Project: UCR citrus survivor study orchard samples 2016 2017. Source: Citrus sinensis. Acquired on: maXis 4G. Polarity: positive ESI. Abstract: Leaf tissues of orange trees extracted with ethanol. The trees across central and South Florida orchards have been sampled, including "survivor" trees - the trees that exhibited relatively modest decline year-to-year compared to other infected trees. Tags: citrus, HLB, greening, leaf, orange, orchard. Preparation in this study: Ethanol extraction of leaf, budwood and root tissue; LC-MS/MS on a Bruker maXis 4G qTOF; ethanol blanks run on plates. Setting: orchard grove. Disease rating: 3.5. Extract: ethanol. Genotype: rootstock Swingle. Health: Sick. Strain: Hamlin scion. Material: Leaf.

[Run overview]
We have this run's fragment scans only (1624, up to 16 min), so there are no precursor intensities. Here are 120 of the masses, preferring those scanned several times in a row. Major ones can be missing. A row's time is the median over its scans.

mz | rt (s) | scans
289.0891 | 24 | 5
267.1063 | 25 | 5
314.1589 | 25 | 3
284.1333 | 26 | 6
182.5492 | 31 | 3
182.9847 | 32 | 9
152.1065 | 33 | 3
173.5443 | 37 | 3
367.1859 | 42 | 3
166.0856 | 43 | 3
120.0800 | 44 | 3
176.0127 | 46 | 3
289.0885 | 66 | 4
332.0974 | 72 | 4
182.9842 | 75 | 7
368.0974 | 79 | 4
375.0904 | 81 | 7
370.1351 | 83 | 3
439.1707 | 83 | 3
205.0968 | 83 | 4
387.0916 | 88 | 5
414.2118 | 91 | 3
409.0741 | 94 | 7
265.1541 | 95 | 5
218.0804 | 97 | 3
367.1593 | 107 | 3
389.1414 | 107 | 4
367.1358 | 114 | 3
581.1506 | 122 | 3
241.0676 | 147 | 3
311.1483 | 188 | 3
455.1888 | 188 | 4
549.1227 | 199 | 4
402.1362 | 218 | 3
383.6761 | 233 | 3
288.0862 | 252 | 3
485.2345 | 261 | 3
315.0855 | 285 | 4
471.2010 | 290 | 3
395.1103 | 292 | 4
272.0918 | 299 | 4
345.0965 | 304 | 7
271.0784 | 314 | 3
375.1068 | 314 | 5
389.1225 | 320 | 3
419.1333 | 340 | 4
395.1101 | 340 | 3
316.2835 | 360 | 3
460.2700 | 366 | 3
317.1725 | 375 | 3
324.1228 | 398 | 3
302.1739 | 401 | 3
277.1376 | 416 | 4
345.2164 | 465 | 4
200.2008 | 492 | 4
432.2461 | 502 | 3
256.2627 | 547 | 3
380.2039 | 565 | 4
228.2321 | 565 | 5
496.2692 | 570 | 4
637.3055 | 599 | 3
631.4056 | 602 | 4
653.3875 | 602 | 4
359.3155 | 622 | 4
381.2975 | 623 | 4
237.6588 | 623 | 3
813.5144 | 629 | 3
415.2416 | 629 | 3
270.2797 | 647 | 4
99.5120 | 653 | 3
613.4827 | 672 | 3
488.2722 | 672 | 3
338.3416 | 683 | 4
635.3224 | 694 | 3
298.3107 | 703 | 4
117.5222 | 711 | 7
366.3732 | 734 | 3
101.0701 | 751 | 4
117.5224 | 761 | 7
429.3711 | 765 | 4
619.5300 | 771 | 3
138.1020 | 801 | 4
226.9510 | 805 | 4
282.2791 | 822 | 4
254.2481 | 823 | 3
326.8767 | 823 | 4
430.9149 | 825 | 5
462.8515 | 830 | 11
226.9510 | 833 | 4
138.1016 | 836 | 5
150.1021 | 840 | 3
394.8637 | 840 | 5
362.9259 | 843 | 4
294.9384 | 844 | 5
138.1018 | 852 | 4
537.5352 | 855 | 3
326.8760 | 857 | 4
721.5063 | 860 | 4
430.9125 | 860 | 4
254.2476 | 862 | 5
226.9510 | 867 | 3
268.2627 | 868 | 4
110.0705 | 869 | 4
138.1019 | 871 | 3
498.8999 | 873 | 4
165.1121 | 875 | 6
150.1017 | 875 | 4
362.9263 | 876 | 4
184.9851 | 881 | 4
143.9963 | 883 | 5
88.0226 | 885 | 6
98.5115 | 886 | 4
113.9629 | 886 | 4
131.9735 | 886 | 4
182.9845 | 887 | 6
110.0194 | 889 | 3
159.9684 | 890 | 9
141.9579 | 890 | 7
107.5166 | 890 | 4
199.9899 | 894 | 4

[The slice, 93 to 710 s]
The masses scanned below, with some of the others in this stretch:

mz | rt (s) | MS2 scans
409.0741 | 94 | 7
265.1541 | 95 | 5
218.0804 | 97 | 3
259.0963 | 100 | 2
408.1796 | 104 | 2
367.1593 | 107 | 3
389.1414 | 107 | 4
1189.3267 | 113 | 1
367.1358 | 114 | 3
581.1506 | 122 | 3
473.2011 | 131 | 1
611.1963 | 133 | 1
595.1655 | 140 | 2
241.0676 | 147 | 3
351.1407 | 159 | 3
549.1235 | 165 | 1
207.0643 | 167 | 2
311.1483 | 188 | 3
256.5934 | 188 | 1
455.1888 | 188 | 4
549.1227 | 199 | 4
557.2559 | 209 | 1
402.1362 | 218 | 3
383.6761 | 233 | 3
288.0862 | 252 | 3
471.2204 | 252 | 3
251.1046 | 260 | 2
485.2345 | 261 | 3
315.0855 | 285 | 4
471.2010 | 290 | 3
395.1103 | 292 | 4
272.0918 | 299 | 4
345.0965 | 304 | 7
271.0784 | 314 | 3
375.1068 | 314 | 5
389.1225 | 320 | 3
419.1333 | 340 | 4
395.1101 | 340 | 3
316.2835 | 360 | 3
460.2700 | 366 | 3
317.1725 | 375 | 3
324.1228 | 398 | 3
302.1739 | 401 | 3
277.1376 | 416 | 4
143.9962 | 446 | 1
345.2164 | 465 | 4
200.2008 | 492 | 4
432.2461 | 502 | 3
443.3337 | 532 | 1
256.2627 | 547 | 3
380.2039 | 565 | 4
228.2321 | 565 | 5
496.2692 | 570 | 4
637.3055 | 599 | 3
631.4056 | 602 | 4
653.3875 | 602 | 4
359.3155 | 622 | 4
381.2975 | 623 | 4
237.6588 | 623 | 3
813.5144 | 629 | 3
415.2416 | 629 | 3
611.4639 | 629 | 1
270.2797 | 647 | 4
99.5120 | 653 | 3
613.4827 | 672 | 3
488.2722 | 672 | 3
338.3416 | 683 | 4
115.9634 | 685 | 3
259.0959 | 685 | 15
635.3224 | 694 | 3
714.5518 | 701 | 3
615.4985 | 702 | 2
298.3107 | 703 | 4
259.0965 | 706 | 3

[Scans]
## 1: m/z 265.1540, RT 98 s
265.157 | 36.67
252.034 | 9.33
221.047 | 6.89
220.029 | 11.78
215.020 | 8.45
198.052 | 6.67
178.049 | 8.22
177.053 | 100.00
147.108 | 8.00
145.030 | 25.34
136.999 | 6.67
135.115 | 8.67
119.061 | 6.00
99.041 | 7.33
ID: Tentative composition C14H21N2O3+. Much of the strong signal is not assigned to this ion.

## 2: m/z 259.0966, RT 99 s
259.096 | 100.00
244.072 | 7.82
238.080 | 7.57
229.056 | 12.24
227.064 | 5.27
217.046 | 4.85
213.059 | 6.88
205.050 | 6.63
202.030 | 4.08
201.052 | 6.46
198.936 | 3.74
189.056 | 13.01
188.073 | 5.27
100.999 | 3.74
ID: Ion formula C15H15O4+; adduct and structure open.

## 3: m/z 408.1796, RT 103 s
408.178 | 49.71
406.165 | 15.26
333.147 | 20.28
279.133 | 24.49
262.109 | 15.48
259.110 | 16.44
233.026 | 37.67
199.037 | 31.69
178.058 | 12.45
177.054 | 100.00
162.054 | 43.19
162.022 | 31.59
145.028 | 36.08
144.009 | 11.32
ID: Ion C16H30N3O7S+, likely [M+H]+ of C16H29N3O7S; structure open. A better scan would help confirm this. Confidence 0.70.
Candidates for C16H29N3O7S [M+H]+, with the chance of each:
  CCCC(CCO)SCC(NC(=O)CCC(N)C(=O)O)C(=O)NCC(=O)O, p=0.10
  NC(CCC(=O)NC(CSCCCCCCO)C(=O)NCC(=O)O)C(=O)O (in silico), p=0.03
  CCCCCC(O)SCC(NC(=O)CCC(N)C(=O)O)C(=O)NCC(=O)O, p=0.03
  not listed, p=0.84
Peak assignments:
  145.028 C9H5O2+
  162.022 C5H8NO3S+
  162.054 C9H8NO2+
  177.054 C10H9O3+
  259.110 C11H19N2O3S+ (C5H11NO4 lost)
  279.133 C14H19N2O4+
  333.147 C14H25N2O5S+ (C2H5NO2 lost)
  408.178 precursor

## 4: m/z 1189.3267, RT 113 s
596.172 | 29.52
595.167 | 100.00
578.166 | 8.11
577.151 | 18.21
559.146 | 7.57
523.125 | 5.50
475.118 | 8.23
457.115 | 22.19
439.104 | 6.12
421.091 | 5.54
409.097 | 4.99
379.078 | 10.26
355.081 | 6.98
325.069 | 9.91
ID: Ion formula C54H61O30+; adduct and structure open. Much of the strong signal is not assigned to this ion.

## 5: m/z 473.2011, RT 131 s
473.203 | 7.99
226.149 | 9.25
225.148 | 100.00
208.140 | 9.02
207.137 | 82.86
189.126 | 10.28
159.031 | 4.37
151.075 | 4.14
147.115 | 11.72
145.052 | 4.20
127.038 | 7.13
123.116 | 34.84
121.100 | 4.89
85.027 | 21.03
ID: Ion formula C22H33O11+; adduct and structure open. Confidence 0.99.
Peak assignments:
  121.100 C9H13+
  123.116 C9H15+
  127.038 C6H7O3+
  151.075 C9H11O2+
  189.126 C13H17O+
  207.137 C13H19O2+
  225.148 C13H21O3+
  473.203 precursor

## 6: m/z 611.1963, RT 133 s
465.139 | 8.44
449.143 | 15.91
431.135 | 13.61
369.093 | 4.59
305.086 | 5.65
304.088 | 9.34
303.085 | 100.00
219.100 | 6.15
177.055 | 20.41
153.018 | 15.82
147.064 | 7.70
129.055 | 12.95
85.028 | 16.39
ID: [M+H]+ of C28H34O15. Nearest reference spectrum Hesperidin, COc1ccc(C2CC(=O)c3c(O)cc(OC4OC(COC5OC(C)C(O)C(O)C5O)C(O)C(O)C4O)cc3O2)cc1O; the fit is partial, so an isomer is as likely. Ambiguous: Neohesperidin (COc1ccc(C2CC(=O)c3c(O)cc(OC4OC(CO)C(O)C(O)C4OC4OC(C)C(O)C(O)C4O)cc3O2)cc1O) fits too.
Peak assignments:
  85.028 C4H5O2+
  129.055 C6H9O3+
  153.018 C7H5O4+
  177.055 C10H9O3+
  303.085 C16H15O6+
  431.135 C22H23O9+ (C6H12O6 lost)
  449.143 C22H25O10+ (C6H10O5 lost)
  465.139 C22H25O11+ (C6H10O4 lost)

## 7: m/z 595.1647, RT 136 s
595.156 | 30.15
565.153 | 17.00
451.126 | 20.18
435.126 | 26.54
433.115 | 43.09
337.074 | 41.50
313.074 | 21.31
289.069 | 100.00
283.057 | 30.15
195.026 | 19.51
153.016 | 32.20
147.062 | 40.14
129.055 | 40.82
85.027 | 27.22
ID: Ion formula C27H31O15+; adduct and structure open. Confidence 0.96.
Peak assignments:
  85.027 C4H5O2+
  129.055 C6H9O3+
  283.057 C16H11O5+
  289.069 C15H13O6+
  313.074 C10H17O11+
  337.074 C12H17O11+
  433.115 C21H21O10+ (C6H10O5 lost)
  435.126 C21H23O10+ (C6H8O5 lost)
  451.126 C21H23O11+ (C6H8O4 lost)
  565.153 C26H29O14+ (CH2O lost)

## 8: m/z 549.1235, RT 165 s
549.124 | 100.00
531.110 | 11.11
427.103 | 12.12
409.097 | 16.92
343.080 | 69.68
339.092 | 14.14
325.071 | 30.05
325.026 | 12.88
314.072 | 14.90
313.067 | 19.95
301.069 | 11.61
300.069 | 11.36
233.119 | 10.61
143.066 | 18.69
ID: Ion formula C25H25O14+; adduct and structure open. Confidence 0.90.
Candidates for C25H24O14 [M+H]+, with the chance of each:
  COc1c(OC2OC(COC(=O)CC(=O)O)C(O)C(O)C2O)cc2oc(-c3ccc(O)cc3)cc(=O)c2c1O, p=0.10
  O=C(O)CC(=O)OCC1OC(Cc2c(-c3ccc(O)c(O)c3)oc3cc(O)cc(O)c3c2=O)C(O)C(O)C1O, p=0.05
  not listed, p=0.85
Peak assignments:
  233.119 C14H17O3+
  301.069 C16H13O6+
  325.071 C18H13O6+
  343.080 C18H15O7+
  427.103 C22H19O9+ (C3H6O5 lost)
  531.110 C25H23O13+ (H2O lost)
  549.124 precursor

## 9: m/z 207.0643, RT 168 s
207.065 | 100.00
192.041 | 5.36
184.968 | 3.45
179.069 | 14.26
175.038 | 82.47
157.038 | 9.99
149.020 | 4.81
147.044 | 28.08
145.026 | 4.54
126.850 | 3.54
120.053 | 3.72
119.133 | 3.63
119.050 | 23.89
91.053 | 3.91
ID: Ion formula C11H11O4+; adduct and structure open. Confidence 1.00. Likely class: Cinnamic acids and derivatives.
Peak assignments:
  91.053 C7H7+ (C4H4O4 lost)
  119.050 C8H7O+ (C3H4O3 lost)
  147.044 C9H7O2+ (C2H4O2 lost)
  175.038 C10H7O3+ (CH4O lost)
  179.069 C10H11O3+ (CO lost)
  207.065 precursor

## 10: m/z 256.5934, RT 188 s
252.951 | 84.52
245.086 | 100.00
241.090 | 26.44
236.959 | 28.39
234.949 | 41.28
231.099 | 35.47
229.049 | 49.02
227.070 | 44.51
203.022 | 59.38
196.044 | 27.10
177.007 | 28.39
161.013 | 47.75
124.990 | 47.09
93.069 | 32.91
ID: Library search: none. Formula: undetermined.

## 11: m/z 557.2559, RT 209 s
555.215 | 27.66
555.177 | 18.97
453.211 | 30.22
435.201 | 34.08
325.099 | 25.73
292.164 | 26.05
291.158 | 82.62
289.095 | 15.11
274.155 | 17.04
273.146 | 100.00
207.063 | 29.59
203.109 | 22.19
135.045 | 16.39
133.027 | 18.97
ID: Ion C27H41O12+, likely [M+H]+ of C27H40O12; structure open. A better scan would help confirm this. Confidence 0.86.
Peak assignments:
  133.027 C8H5O2+
  135.045 C8H7O2+
  207.063 C11H11O4+
  273.146 C17H21O3+
  291.158 C17H23O4+
  435.201 C23H31O8+ (C4H10O4 lost)
  453.211 C23H33O9+ (C4H8O3 lost)

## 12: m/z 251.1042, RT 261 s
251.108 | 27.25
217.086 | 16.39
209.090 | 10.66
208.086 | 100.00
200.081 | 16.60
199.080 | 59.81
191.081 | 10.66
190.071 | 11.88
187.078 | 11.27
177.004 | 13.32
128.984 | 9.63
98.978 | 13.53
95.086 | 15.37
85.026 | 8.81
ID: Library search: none. Formula: undetermined. Low-mass fragments fit 95.086 C7H11+.

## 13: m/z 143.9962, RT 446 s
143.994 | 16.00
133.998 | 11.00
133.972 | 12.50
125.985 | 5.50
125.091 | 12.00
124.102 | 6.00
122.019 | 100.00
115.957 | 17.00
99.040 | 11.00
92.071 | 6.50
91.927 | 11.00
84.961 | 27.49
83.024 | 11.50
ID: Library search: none. Formula: undetermined. Low-mass fragments fit 83.024 C3H3N2O+.

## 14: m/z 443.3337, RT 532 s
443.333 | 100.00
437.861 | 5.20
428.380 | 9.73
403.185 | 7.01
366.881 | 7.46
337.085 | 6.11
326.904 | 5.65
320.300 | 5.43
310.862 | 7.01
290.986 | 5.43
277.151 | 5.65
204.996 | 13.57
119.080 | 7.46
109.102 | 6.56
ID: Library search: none. Formula: undetermined. Low-mass fragments fit 119.080 C4H11N2O2+, 109.102 C8H13+.

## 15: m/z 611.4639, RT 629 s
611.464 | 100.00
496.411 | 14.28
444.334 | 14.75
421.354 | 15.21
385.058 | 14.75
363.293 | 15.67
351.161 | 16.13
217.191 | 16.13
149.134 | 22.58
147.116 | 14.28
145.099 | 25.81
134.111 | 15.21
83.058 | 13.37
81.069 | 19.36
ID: Ion formula C39H63O5+; adduct and structure open. A better scan would help confirm this. Much of the strong signal is not assigned to this ion.

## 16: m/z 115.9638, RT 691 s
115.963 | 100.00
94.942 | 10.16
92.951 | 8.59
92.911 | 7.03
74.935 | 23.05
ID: Reads as inorganic or metal-containing ion. A better scan would help confirm this. Confidence 0.77.

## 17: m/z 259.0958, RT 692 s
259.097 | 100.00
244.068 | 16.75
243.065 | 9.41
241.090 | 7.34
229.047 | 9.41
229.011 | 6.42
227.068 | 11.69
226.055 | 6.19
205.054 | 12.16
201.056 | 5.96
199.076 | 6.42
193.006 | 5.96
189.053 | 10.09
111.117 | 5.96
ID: Ion C15H15O4+, likely [M+H]+ of C15H14O4; structure open.

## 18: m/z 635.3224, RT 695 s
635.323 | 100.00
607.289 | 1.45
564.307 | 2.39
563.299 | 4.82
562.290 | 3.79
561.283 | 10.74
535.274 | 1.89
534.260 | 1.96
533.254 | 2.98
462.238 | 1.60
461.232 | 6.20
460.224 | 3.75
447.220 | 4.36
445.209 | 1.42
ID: Tentative composition C35H48NaO9+. A better scan would help confirm this. Confidence 0.79.
Peak assignments:
  447.220 C28H31O5+
  607.289 C33H44NaO9+ (C2H4 lost)
  635.323 precursor

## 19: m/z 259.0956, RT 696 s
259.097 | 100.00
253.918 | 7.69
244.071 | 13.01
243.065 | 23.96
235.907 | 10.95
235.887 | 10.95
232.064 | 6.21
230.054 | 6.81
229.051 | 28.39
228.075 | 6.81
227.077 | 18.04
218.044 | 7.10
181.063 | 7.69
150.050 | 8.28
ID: Tentative composition C15H15O4+.

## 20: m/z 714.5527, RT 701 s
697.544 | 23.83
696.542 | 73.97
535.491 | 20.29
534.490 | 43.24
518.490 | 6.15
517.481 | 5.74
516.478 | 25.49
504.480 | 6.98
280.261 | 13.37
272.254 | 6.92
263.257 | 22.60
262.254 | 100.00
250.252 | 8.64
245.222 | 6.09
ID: Tentatively the lipid HexCer 34:2;O3 (C40H75NO9, [M+H]+). Confidence 0.51.
Peak assignments:
  250.252 C17H32N+
  262.254 C18H32N+
  280.261 C18H34NO+
  504.480 C33H62NO2+
  516.478 C34H62NO2+ (C6H14O7 lost)
  518.490 C34H64NO2+ (C6H12O7 lost)
  534.490 C34H64NO3+ (C6H12O6 lost)
  696.542 C40H74NO8+ (H2O lost)

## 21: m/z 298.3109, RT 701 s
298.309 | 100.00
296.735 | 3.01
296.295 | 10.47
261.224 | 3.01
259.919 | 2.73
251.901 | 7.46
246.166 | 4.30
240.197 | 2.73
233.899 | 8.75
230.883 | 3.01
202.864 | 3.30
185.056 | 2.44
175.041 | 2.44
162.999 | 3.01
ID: Ion formula C19H40NO+; adduct and structure open.

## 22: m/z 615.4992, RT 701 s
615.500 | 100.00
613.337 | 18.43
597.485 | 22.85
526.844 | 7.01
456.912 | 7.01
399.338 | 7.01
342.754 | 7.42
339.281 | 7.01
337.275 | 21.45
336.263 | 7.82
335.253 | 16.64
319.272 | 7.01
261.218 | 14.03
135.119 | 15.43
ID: Ion formula C39H67O5+; adduct and structure open. A better scan would help confirm this.

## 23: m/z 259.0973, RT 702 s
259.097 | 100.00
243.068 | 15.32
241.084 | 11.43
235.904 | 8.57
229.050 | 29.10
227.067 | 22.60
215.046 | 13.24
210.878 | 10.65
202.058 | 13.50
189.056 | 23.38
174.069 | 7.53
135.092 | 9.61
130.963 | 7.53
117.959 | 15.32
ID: Tentative composition C15H15O4+.

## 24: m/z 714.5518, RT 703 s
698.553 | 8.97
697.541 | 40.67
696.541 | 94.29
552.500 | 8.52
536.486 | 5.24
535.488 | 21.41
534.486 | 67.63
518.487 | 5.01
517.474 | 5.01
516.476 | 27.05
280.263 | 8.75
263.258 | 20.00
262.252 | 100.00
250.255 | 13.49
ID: Tentatively the lipid HexCer 34:2;O3 (C40H75NO9, [M+H]+). Confidence 0.51.
Peak assignments:
  250.255 C17H32N+
  262.252 C18H32N+
  280.263 C18H34NO+
  516.476 C34H62NO2+ (C6H14O7 lost)
  517.474 C38H61+
  534.486 C34H64NO3+ (C6H12O6 lost)
  536.486 C37H62NO+
  552.500 C34H66NO4+ (C6H10O5 lost)
  696.541 C40H74NO8+ (H2O lost)

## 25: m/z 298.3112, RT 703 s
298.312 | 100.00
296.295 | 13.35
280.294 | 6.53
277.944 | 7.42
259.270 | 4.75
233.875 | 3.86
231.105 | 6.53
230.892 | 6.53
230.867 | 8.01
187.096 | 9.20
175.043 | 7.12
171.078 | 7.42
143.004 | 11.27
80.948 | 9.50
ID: Tentative composition C19H40NO+. A better scan would help confirm this.

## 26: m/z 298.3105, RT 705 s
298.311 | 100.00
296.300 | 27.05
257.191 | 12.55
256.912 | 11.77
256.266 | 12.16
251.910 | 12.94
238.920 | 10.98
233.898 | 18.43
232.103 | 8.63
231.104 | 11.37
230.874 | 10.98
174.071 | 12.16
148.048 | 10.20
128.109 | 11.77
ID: Tentative composition C19H40NO+. Much of the strong signal is not assigned to this ion.

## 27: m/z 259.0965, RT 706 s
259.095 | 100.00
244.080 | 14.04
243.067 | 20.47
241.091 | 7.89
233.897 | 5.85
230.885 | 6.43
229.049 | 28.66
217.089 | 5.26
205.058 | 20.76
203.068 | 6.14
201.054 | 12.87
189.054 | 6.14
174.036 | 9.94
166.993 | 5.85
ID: Ion C15H15O4+, likely [M+H]+ of C15H14O4; structure open.

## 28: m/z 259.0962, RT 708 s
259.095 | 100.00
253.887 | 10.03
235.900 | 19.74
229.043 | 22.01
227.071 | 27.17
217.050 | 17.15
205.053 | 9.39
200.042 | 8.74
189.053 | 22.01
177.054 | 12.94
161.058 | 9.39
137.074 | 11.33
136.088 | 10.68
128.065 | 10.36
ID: Ion formula C15H15O4+; adduct and structure open.

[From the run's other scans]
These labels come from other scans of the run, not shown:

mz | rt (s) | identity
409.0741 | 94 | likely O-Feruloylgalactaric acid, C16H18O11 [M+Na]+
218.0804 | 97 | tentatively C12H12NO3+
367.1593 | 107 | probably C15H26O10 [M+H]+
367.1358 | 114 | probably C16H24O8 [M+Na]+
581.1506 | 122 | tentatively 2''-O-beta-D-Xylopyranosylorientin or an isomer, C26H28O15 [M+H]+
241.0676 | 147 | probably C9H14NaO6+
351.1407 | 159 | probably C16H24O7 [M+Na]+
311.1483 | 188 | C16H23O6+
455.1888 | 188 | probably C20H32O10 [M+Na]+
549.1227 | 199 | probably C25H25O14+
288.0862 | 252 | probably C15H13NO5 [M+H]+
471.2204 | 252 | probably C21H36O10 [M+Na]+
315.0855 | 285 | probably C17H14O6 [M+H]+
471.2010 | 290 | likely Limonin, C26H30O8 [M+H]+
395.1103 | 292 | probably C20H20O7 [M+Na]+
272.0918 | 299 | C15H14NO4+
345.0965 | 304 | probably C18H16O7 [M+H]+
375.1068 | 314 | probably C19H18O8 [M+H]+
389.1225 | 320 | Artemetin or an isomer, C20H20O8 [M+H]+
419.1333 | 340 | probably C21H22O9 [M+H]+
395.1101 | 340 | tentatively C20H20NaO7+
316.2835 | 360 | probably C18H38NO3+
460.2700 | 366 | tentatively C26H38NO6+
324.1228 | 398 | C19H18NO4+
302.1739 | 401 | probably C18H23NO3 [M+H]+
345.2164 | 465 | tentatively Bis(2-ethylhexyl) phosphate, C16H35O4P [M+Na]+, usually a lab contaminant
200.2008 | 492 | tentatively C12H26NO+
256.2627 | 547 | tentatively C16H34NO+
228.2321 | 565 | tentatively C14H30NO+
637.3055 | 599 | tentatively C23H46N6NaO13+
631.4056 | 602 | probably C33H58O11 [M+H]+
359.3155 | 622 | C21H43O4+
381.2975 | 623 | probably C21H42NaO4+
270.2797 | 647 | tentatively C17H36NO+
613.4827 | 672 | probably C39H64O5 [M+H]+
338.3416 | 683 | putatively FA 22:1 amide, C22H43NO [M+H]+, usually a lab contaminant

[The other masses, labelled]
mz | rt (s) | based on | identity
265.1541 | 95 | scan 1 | tentatively C14H21N2O3+ (the spectrum may be mixed)
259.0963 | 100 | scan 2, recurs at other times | probably C15H15O4+ (perhaps background, or a peak's tail)
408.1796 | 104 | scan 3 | probably C16H29N3O7S [M+H]+
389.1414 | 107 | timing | probably [M+Na]+ of the molecule that gives 367.1593 (C15H26O10)
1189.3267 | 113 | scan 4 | probably C54H61O30+ (the spectrum may be mixed)
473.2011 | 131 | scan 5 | C22H33O11+
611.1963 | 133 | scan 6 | tentatively Hesperidin or an isomer, C28H34O15 [M+H]+
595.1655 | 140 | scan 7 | C27H31O15+
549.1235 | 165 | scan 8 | C25H25O14+
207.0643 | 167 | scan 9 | C11H11O4+
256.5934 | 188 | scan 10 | no label
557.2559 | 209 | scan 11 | probably C27H40O12 [M+H]+
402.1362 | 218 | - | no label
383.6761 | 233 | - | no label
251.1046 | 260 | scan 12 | no label
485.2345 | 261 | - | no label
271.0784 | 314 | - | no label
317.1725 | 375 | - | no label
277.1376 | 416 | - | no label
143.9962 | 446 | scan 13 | no label
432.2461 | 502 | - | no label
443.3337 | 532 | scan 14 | no label
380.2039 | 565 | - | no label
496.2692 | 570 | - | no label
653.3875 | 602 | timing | probably [M+Na]+ of the molecule that gives 631.4056 (C33H58O11)
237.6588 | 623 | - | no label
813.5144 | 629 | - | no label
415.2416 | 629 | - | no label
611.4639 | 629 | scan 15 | probably C39H63O5+ (the spectrum may be mixed)
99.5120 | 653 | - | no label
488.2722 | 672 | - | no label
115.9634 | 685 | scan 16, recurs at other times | probably an inorganic or metal-containing ion (perhaps background, or a peak's tail)
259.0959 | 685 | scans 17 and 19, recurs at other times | probably C15H14O4 [M+H]+ (perhaps background, or a peak's tail)
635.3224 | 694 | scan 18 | tentatively C35H48NaO9+
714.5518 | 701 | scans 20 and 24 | tentatively HexCer 34:2;O3, C40H75NO9 [M+H]+
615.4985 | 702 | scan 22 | probably C39H67O5+
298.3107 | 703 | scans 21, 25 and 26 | probably C19H40NO+
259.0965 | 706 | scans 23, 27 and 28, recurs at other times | probably C15H14O4 [M+H]+ (perhaps background, or a peak's tail)

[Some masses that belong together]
- At 107 s, 2 masses probably come from one molecule, C15H26O10: 367.1593 [M+H]+ and 389.1414 [M+Na]+.
- At 602 s, 2 masses probably come from one molecule, C33H58O11: 631.4056 [M+H]+ and 653.3875 [M+Na]+.